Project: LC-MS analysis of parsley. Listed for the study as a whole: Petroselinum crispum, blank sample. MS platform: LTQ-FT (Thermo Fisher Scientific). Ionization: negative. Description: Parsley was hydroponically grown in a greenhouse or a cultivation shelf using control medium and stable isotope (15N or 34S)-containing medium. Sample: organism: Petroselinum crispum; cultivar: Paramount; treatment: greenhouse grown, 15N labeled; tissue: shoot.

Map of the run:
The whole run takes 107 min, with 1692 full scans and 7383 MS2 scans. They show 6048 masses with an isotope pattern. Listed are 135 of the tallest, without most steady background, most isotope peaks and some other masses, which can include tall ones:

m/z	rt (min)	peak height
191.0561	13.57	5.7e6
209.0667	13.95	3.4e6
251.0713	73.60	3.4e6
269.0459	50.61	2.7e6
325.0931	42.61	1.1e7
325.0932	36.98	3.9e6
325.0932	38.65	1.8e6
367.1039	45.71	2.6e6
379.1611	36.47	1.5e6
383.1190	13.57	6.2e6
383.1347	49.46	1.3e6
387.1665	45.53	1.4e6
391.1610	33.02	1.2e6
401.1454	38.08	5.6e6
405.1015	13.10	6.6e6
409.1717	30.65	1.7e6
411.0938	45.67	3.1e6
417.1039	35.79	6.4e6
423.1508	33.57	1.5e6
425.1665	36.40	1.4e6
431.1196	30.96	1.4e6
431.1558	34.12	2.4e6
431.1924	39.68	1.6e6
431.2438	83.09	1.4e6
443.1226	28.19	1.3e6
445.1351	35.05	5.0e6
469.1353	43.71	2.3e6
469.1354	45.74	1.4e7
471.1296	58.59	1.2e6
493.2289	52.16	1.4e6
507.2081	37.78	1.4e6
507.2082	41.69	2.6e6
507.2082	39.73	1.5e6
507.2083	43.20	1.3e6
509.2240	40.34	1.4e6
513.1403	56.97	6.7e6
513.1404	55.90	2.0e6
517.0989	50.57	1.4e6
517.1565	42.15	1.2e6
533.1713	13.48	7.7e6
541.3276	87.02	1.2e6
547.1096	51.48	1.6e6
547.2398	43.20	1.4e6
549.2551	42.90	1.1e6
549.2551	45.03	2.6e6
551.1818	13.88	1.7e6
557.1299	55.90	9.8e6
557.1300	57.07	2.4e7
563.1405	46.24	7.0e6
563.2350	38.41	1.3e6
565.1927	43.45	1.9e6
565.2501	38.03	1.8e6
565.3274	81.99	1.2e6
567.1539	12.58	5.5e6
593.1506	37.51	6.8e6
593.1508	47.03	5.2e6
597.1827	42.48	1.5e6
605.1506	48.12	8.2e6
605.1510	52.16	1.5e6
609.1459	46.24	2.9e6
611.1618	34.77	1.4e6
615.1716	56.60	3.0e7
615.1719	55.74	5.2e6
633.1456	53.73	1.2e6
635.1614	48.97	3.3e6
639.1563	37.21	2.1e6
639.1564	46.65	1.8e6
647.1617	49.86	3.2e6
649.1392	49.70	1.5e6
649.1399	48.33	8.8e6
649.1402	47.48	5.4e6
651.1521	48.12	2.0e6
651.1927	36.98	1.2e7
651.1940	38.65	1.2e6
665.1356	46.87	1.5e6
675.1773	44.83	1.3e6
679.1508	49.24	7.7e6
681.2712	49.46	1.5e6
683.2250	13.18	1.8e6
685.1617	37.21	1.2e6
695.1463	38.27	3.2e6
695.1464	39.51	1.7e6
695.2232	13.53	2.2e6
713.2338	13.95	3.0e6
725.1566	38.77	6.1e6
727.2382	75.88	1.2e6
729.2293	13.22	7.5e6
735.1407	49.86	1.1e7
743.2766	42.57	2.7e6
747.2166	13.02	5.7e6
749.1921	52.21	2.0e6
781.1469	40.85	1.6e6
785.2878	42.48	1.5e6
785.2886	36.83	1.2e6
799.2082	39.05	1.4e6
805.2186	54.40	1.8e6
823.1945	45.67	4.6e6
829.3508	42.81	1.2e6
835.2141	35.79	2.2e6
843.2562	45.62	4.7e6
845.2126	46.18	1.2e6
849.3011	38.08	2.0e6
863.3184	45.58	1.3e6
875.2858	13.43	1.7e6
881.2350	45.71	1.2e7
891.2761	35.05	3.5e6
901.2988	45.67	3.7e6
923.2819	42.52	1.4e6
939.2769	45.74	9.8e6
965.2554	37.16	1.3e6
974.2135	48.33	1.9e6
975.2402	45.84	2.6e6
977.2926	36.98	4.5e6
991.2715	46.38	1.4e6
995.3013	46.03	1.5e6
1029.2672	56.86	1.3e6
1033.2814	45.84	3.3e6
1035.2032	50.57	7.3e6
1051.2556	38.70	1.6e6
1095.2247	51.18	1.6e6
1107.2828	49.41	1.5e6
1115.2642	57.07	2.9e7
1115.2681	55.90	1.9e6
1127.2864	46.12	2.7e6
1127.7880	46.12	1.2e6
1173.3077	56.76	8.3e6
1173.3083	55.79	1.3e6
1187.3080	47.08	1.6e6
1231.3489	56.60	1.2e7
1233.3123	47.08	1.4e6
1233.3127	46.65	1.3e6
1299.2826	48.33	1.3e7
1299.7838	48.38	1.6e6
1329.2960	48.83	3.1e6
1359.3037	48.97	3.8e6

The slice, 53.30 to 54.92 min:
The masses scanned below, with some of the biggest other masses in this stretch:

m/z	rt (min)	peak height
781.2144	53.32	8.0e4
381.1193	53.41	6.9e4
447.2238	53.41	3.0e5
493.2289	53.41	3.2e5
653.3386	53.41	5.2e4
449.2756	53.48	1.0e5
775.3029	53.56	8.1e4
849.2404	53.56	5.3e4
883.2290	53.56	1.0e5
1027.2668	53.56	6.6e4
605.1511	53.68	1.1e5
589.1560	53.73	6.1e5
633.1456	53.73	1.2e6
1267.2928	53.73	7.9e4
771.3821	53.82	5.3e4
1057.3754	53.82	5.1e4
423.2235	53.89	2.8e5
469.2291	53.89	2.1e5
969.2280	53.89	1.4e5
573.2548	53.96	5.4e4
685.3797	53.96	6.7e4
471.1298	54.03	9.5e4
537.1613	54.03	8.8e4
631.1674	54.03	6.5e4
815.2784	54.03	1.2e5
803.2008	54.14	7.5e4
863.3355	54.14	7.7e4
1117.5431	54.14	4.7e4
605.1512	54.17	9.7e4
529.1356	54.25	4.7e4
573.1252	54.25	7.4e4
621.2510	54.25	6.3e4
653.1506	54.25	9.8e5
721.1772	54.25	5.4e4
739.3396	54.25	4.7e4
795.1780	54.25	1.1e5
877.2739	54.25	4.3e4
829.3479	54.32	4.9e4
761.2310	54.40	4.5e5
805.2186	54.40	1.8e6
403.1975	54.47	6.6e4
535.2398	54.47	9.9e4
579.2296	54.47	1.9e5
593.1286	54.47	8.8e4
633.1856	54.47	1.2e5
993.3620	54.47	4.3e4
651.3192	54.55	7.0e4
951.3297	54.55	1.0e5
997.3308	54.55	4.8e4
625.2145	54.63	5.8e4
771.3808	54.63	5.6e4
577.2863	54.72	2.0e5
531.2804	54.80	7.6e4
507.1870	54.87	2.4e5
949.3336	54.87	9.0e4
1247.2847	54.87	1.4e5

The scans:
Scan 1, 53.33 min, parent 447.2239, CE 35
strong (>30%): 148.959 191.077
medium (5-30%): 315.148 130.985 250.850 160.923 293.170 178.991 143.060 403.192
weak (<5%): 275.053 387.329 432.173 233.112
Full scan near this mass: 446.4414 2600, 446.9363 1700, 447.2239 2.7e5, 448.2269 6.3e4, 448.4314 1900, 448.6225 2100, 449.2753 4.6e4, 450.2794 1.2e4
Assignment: Best ion formula, uncertain: C21H35O10-. A better scan would help confirm this. Some main peaks are unassigned, so the spectrum may be mixed.

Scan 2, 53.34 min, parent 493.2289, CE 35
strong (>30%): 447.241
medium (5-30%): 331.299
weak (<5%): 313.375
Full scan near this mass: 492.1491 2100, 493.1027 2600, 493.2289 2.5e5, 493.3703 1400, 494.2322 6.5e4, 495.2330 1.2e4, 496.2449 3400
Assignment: Best ion formula, uncertain: C22H37O12-. Another ion of the same compound would help confirm this. Some main peaks are unassigned, so the spectrum may be mixed.

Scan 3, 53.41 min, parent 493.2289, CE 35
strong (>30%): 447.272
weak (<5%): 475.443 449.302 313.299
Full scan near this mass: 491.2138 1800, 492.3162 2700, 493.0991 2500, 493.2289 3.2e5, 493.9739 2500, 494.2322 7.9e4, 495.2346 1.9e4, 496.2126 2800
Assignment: Best ion formula, uncertain: C22H37O12-. Another ion of the same compound would help confirm this. Some main peaks are unassigned, so the spectrum may be mixed.

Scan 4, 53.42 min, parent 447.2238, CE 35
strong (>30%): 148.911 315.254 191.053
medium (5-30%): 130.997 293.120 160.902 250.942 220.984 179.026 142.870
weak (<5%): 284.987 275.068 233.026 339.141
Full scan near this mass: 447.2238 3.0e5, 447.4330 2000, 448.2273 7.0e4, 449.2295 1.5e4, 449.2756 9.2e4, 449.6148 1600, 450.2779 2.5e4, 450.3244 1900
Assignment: Best ion formula, uncertain: C21H35O10-. A better scan would help confirm this. Some main peaks are unassigned, so the spectrum may be mixed.

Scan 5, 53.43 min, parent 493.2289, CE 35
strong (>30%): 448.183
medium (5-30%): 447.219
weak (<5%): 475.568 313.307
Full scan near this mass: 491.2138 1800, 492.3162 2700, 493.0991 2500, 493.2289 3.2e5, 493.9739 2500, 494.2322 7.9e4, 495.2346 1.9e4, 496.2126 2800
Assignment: Best ion formula, uncertain: C22H37O12-. Another ion of the same compound would help confirm this. Some main peaks are unassigned, so the spectrum may be mixed.

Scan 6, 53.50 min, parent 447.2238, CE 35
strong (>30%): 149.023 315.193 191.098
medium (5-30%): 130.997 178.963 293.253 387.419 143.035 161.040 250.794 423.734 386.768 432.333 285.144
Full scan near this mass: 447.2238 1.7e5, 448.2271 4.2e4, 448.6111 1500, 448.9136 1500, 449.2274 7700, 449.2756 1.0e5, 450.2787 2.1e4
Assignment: Best ion formula, uncertain: C21H35O10-. A better scan would help confirm this. Some main peaks are unassigned, so the spectrum may be mixed.

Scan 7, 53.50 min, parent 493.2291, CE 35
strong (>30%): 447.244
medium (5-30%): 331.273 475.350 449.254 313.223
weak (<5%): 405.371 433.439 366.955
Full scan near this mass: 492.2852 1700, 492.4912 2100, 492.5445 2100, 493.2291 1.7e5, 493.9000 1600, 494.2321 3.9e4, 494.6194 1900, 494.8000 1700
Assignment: Best ion formula, uncertain: C22H37O12-. Another ion of the same compound would help confirm this. Some main peaks are unassigned, so the spectrum may be mixed.

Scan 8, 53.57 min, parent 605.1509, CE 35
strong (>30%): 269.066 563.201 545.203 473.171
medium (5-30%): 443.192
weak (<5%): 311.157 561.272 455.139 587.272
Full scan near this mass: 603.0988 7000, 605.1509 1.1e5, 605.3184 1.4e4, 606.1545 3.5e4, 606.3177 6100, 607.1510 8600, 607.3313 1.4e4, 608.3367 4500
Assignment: Best ion formula, uncertain: C28H29O15-. Some main peaks are unassigned, so the spectrum may be mixed.

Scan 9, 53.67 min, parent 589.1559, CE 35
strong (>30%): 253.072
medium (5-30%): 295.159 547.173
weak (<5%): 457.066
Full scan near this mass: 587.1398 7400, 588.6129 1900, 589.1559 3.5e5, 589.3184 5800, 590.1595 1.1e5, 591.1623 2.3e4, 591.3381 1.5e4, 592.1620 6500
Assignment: Best ion formula, uncertain: C28H29O14-.
Assigned peaks:
  253.072: C12H13O6-

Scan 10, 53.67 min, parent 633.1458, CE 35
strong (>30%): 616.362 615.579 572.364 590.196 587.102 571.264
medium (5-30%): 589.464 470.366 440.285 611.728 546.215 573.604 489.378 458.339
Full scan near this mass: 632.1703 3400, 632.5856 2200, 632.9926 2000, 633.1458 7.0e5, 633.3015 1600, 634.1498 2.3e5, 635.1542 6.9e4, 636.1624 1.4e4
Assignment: Best ion formula, uncertain: C29H29O16-. Some main peaks are unassigned, so the spectrum may be mixed.

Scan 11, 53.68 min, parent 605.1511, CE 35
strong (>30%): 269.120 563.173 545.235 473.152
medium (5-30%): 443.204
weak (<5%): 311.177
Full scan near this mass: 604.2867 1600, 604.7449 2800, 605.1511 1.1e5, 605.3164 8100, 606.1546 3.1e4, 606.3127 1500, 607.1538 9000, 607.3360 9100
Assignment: Best ion formula, uncertain: C28H29O15-. A better scan would help confirm this. Some main peaks are unassigned, so the spectrum may be mixed.

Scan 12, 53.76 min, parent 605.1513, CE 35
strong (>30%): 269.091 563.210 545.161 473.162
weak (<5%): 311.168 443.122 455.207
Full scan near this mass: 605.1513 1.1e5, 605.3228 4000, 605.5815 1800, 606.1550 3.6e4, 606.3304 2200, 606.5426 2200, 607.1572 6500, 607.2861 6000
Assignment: Best ion formula, uncertain: C28H29O15-. A better scan would help confirm this. Some main peaks are unassigned, so the spectrum may be mixed.

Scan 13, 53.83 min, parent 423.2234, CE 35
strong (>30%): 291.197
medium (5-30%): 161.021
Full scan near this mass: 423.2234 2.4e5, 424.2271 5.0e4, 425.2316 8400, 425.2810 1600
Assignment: Best ion formula, uncertain: C19H35O10-. Another ion of the same compound would help confirm this.
Assigned peaks:
  291.197: C18H27O3-

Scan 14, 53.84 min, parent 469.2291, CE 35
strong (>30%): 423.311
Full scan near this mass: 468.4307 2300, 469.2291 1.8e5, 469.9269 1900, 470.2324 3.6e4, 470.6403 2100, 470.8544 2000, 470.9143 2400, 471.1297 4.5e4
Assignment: Best ion formula, uncertain: C20H37O12-. A better scan would help confirm this. Some main peaks are unassigned, so the spectrum may be mixed.

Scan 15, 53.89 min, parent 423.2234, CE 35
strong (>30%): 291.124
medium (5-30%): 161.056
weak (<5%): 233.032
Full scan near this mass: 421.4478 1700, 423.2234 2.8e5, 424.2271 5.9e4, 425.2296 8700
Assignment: Best ion formula, uncertain: C19H35O10-. Another ion of the same compound would help confirm this.
Assigned peaks:
  291.124: C16H19O5-

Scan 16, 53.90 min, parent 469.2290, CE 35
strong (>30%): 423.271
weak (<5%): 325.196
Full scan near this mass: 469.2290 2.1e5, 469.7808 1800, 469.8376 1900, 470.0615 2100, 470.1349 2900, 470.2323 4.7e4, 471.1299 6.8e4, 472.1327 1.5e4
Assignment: Best ion formula, uncertain: C20H37O12-. A better scan would help confirm this. Some main peaks are unassigned, so the spectrum may be mixed.

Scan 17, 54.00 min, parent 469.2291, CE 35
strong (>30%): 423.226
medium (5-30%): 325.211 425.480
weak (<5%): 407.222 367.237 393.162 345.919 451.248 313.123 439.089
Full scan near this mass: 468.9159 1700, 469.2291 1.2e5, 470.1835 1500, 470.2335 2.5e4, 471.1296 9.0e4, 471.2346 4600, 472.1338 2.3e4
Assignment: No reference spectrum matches. Formula candidates: C23H38N2O4PS-, score 0.09.

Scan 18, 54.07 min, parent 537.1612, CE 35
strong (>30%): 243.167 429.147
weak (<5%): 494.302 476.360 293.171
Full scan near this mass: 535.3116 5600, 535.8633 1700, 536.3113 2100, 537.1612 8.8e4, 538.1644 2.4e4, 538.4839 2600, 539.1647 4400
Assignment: Best ion formula, uncertain: C25H29O13-. A better scan would help confirm this. Some main peaks are unassigned, so the spectrum may be mixed.

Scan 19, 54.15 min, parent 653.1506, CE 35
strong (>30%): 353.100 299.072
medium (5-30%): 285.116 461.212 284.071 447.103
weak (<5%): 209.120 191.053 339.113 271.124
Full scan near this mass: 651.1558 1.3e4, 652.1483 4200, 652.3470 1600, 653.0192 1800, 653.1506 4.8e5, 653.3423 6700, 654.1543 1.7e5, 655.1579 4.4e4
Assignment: Best ion formula, uncertain: C32H28F3N4O4S2-. A better scan would help confirm this.
Chance of each structure for C32H29F3N4O4S2 [M-H]-:
  CCCCc1nn(-c2ccccc2C(F)(F)F)c(=O)n1Cc1ccc(-c2ccccc2S(=O)(=O)NC(=O)c2sccc2C)cc1 11%
  CCCCc1nn(-c2ccccc2C(F)(F)F)c(=O)n1Cc1ccc(-c2ccccc2S(=O)(=O)NC(=O)c2ccc(C)s2)cc1 8%
  something else 81%

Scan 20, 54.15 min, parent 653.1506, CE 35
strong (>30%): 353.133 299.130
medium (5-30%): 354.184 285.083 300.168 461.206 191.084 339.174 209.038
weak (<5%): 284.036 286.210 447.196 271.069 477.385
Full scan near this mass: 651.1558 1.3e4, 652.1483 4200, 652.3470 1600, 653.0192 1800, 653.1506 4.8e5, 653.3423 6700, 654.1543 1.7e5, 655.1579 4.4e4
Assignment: Best ion formula, uncertain: C32H28F3N4O4S2-. A better scan would help confirm this.
Assigned peaks:
  191.084: C7H12FN2O3-
  461.206: C28H27F2N2O2-
Chance of each structure for C32H29F3N4O4S2 [M-H]-:
  CCCCc1nn(-c2ccccc2C(F)(F)F)c(=O)n1Cc1ccc(-c2ccccc2S(=O)(=O)NC(=O)c2sccc2C)cc1 11%
  CCCCc1nn(-c2ccccc2C(F)(F)F)c(=O)n1Cc1ccc(-c2ccccc2S(=O)(=O)NC(=O)c2ccc(C)s2)cc1 8%
  something else 81%

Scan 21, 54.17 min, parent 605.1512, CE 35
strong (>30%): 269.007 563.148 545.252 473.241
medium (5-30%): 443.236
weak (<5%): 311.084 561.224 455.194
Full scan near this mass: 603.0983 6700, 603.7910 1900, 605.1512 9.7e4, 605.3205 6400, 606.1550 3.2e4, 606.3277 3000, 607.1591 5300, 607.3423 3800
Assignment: Best ion formula, uncertain: C28H29O15-. A better scan would help confirm this. Some main peaks are unassigned, so the spectrum may be mixed.

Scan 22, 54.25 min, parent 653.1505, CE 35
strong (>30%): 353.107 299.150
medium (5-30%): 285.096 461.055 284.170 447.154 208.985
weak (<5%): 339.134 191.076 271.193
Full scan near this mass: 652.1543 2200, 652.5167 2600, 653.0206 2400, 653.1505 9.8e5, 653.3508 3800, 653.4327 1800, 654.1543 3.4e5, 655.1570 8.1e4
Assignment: Best ion formula, uncertain: C32H28F3N4O4S2-. A better scan would help confirm this.
Chance of each structure for C32H29F3N4O4S2 [M-H]-:
  CCCCc1nn(-c2ccccc2C(F)(F)F)c(=O)n1Cc1ccc(-c2ccccc2S(=O)(=O)NC(=O)c2sccc2C)cc1 11%
  CCCCc1nn(-c2ccccc2C(F)(F)F)c(=O)n1Cc1ccc(-c2ccccc2S(=O)(=O)NC(=O)c2ccc(C)s2)cc1 8%
  something else 81%

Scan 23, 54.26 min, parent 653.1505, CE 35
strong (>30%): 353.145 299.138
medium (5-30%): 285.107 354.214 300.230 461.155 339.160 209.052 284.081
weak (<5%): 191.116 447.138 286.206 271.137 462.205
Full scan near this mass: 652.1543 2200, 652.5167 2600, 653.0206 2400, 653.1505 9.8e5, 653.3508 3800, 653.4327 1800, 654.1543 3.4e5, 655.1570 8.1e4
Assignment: Best ion formula, uncertain: C32H28F3N4O4S2-. A better scan would help confirm this.
Chance of each structure for C32H29F3N4O4S2 [M-H]-:
  CCCCc1nn(-c2ccccc2C(F)(F)F)c(=O)n1Cc1ccc(-c2ccccc2S(=O)(=O)NC(=O)c2sccc2C)cc1 19%
  CCCCc1nn(-c2ccccc2C(F)(F)F)c(=O)n1Cc1ccc(-c2ccccc2S(=O)(=O)NC(=O)c2ccc(C)s2)cc1 6%
  something else 75%

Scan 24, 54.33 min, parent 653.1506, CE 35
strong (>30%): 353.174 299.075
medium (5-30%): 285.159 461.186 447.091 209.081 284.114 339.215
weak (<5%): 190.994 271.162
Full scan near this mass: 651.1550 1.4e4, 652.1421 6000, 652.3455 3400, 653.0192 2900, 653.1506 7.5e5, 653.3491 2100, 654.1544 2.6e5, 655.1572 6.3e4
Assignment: Best ion formula, uncertain: C32H28F3N4O4S2-. A better scan would help confirm this.

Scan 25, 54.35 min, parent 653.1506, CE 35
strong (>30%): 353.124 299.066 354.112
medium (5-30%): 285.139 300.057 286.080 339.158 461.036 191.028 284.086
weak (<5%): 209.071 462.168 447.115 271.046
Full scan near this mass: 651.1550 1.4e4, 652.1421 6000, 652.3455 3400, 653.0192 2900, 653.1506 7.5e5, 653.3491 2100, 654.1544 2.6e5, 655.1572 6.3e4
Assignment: Best ion formula, uncertain: C32H28F3N4O4S2-. A better scan would help confirm this.
Chance of each structure for C32H29F3N4O4S2 [M-H]-:
  CCCCc1nn(-c2ccccc2C(F)(F)F)c(=O)n1Cc1ccc(-c2ccccc2S(=O)(=O)NC(=O)c2sccc2C)cc1 19%
  CCCCc1nn(-c2ccccc2C(F)(F)F)c(=O)n1Cc1ccc(-c2ccccc2S(=O)(=O)NC(=O)c2ccc(C)s2)cc1 6%
  something else 75%

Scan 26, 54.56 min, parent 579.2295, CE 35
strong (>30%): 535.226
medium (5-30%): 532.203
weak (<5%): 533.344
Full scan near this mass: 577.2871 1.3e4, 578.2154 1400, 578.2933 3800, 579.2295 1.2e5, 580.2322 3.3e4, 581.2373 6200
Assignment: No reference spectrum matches. Formula candidates: C38H31N2O4-, score 0.10.

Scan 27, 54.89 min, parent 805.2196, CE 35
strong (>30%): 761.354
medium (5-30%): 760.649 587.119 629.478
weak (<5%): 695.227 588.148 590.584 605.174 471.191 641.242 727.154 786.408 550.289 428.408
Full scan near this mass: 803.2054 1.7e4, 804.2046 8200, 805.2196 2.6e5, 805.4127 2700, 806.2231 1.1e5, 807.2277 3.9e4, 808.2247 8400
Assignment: Best ion formula, uncertain: C37H41O20-. A better scan would help confirm this. Some main peaks are unassigned, so the spectrum may be mixed.

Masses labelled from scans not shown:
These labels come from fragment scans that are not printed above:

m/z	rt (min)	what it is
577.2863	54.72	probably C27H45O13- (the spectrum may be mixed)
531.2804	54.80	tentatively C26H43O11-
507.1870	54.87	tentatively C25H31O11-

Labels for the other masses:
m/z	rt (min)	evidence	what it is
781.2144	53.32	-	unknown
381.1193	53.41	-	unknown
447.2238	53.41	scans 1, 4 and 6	tentatively C21H35O10- (the spectrum may be mixed)
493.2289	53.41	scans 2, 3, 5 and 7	tentatively C22H37O12- (the spectrum may be mixed)
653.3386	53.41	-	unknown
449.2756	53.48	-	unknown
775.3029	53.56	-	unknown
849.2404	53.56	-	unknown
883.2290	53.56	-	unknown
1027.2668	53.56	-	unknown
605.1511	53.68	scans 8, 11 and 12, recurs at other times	tentatively C28H29O15- (the spectrum may be mixed) (perhaps background, or a peak's tail)
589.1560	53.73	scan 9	tentatively C28H29O14-
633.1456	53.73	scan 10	tentatively C29H29O16- (the spectrum may be mixed)
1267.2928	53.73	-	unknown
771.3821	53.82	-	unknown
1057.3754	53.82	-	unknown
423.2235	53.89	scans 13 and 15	tentatively C19H35O10-
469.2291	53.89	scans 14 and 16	tentatively C20H37O12- (the spectrum may be mixed)
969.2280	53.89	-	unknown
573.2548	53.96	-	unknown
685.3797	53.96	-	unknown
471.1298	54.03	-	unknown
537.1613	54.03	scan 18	tentatively C25H29O13- (the spectrum may be mixed)
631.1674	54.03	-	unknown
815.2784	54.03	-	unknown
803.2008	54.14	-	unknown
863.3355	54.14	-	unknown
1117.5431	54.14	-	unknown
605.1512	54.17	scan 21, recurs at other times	tentatively C28H29O15- (the spectrum may be mixed) (perhaps background, or a peak's tail)
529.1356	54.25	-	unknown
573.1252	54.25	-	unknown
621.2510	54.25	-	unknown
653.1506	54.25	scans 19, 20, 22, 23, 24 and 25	tentatively C32H28F3N4O4S2-
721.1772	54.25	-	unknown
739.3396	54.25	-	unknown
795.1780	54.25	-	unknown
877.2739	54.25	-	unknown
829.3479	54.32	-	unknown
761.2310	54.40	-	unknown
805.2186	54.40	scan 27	tentatively C37H41O20- (the spectrum may be mixed)
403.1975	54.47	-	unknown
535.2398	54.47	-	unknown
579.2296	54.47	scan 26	unknown
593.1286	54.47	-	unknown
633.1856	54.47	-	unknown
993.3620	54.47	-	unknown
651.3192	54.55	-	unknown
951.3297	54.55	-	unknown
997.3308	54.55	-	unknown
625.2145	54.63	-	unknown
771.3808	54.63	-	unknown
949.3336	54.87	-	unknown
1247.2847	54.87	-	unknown